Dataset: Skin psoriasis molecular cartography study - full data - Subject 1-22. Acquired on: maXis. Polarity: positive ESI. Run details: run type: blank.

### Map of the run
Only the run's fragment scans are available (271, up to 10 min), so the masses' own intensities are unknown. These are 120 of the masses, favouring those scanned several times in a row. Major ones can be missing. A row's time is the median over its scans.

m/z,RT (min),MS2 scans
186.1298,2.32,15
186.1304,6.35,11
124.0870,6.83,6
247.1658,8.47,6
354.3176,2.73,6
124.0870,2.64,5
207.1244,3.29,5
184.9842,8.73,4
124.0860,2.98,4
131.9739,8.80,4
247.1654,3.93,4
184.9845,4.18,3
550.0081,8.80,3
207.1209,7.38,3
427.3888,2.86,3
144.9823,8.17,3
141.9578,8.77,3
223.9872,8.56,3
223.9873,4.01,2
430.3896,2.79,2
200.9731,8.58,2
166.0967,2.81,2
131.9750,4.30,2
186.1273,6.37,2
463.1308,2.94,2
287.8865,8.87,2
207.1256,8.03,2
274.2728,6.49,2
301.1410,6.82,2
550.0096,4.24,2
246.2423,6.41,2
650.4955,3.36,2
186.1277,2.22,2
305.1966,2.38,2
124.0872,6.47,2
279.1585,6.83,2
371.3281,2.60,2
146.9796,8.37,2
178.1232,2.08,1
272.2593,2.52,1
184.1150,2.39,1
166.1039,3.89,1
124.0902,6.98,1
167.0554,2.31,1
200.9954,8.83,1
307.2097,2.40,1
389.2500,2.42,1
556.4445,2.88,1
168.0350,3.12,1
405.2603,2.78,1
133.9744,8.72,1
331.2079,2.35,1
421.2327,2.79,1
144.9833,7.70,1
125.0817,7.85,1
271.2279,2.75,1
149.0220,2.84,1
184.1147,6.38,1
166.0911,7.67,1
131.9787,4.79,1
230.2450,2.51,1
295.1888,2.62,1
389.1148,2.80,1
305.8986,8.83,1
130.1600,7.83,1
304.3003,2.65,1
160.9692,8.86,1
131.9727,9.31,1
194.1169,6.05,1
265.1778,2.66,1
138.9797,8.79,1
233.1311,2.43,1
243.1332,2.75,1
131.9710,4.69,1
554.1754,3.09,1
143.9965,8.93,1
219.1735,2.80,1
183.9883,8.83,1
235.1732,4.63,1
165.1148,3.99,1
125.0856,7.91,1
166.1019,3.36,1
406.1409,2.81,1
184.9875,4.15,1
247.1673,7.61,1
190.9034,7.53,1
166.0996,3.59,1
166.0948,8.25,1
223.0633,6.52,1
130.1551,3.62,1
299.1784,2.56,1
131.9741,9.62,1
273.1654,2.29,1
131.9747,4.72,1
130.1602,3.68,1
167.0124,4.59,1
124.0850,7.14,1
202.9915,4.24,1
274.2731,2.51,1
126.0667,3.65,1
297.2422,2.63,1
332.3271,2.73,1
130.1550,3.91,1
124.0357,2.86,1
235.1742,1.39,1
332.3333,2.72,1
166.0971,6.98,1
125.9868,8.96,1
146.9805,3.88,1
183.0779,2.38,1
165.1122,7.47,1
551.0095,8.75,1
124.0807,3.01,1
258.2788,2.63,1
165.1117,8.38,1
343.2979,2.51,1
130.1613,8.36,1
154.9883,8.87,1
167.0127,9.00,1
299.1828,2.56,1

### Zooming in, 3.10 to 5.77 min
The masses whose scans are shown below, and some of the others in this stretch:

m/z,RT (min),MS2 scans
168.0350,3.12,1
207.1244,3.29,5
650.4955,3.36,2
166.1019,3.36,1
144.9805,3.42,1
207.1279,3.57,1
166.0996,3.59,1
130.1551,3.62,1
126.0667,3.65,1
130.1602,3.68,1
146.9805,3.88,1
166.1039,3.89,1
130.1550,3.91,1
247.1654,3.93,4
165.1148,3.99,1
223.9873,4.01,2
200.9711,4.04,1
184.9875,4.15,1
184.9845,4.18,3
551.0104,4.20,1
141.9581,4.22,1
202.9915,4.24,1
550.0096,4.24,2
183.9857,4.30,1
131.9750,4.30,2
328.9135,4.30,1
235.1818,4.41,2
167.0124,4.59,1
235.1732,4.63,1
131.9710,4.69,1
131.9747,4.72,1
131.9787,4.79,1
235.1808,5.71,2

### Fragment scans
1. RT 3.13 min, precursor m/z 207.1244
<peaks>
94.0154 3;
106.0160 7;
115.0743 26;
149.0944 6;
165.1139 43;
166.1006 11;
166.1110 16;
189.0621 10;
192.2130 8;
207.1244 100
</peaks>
Neutral losses: C2H2O to 165.1139. Candidate ion formulas, none certain: C10H15N4O+ 0.56.

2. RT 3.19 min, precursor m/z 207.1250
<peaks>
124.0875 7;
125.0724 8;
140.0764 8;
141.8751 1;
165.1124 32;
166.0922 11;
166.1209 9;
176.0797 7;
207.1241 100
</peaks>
Ion formula probably C10H15N4O+. The call may need more than this one scan.
Annotated peaks:
- 207.1241: C10H15N4O+ (precursor)
- 166.1209: C8H14N4+•
- 165.1124: C8H13N4+ (C2H2O lost)
- 124.0875: C6H10N3+ (C4H5NO lost)

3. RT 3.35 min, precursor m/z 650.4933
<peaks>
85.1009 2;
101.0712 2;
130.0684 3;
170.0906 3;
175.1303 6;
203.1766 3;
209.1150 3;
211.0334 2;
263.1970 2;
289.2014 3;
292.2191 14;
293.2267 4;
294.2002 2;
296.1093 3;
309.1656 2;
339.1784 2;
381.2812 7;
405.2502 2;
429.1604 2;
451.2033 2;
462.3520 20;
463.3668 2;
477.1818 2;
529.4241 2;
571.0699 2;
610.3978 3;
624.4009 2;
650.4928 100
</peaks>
By mass alone: 101.0712 C4H9N2O+, 85.1009 C6H13+.

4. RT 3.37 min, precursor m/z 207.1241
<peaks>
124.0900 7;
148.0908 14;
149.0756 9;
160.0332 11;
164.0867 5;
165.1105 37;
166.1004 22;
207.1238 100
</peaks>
Ion formula probably C10H15N4O+. This scan alone may not settle the call.

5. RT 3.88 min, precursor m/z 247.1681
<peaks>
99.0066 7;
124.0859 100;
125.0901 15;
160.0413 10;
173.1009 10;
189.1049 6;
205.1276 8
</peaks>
Ion formula probably C16H23O2+. This scan alone may not settle the call. Some main peaks are unassigned, so the spectrum may be mixed.

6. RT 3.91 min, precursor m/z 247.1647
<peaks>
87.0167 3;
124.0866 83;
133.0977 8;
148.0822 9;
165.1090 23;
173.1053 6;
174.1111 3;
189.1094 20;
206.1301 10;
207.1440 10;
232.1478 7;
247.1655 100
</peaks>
Ion formula probably C12H19N6+. This scan alone may not settle the call.
Annotated peaks:
- 247.1655: C12H19N6+ (precursor)
- 124.0866: C6H10N3+

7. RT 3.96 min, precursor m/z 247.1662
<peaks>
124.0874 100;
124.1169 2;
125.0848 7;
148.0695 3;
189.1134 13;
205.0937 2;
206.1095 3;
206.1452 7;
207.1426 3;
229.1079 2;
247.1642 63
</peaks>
Ion formula probably C12H19N6+. This scan alone may not settle the call.
Annotated peaks:
- 247.1642: C12H19N6+ (precursor)
- 189.1134: C10H13N4+ (C2H6N2 lost)
- 124.0874: C6H10N3+

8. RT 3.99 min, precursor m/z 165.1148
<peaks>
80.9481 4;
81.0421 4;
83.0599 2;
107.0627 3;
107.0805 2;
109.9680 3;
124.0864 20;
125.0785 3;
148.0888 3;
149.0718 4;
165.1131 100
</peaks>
Neutral losses: NH3 to 148.0888. By mass alone: 83.0599 C4H7N2+.

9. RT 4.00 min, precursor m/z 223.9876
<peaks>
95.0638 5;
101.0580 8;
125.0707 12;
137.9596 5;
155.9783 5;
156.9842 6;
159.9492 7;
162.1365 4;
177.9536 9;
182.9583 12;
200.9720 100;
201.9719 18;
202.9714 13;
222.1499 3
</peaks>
Likely inorganic or metal-containing ion.

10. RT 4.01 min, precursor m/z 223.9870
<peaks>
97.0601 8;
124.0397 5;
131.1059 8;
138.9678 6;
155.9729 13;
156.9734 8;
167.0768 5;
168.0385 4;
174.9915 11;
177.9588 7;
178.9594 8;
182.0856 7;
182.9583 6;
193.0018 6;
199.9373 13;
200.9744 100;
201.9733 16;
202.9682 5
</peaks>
Likely inorganic or metal-containing ion. This scan alone may not settle the call.

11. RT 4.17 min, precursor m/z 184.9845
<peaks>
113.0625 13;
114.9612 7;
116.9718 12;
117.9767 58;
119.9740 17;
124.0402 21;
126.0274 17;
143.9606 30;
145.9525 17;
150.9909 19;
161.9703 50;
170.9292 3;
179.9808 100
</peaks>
Likely inorganic or metal-containing ion.

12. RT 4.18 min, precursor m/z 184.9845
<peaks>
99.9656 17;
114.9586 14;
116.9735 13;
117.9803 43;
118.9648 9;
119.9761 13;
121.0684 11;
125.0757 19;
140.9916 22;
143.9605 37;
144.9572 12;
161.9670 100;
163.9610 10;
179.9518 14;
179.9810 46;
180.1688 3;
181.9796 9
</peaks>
Likely inorganic or metal-containing ion.

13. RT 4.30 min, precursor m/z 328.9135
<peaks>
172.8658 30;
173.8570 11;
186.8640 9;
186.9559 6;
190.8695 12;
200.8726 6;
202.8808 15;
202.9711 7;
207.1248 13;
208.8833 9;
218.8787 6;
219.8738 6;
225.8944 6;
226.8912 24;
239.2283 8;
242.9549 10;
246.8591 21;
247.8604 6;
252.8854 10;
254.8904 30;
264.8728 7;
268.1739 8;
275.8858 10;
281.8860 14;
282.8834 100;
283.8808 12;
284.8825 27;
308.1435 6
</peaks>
Likely inorganic or metal-containing ion. This scan alone may not settle the call.

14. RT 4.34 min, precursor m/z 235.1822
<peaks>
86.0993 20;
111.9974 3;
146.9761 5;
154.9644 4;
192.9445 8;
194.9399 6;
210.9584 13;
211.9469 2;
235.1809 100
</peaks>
Ion formula probably C14H23N2O+. This scan alone may not settle the call.

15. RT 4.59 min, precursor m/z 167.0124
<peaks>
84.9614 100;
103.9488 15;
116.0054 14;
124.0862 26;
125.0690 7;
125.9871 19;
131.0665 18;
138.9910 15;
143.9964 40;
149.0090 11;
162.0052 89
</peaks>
Reads as calcium adduct ion (CaC5H7N2O2+).

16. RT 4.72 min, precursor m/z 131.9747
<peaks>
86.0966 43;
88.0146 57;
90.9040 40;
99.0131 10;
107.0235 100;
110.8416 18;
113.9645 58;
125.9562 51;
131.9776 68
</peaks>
Neutral losses: H2O to 113.9645.

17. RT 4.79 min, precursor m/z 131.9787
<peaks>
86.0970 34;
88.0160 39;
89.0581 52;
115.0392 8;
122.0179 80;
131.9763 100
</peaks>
Unknown.

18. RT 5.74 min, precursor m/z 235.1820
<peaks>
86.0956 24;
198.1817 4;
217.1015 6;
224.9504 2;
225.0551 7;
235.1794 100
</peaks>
Ion C14H23N2O+, likely [M+H]+ of C14H22N2O; structure open. This scan alone may not settle the call.
Annotated peaks:
- 235.1794: C14H23N2O+ (precursor)
- 86.0956: C5H12N+

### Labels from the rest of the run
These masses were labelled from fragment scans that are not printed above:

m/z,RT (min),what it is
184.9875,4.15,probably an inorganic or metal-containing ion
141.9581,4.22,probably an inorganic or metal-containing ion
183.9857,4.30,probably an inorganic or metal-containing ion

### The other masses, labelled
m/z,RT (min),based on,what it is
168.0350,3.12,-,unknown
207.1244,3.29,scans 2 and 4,tentatively C10H15N4O+
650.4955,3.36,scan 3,unknown
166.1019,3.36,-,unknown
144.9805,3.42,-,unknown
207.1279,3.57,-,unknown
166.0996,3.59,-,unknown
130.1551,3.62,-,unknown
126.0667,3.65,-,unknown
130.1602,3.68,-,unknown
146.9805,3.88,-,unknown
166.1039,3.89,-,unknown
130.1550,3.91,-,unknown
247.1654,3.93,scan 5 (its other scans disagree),tentatively C16H23O2+ (the spectrum may be mixed)
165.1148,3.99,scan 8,unknown
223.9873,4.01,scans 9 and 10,probably an inorganic or metal-containing ion
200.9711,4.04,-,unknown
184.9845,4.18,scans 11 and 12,probably an inorganic or metal-containing ion
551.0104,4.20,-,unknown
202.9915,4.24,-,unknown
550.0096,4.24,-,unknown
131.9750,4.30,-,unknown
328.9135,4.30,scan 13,probably an inorganic or metal-containing ion
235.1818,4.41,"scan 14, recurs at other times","tentatively C14H23N2O+ (perhaps background, or a peak's tail)"
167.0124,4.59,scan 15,probably a calcium adduct ion
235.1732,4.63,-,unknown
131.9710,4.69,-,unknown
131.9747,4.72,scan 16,unknown
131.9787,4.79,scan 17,unknown
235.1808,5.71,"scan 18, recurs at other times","probably C14H22N2O [M+H]+ (perhaps background, or a peak's tail)"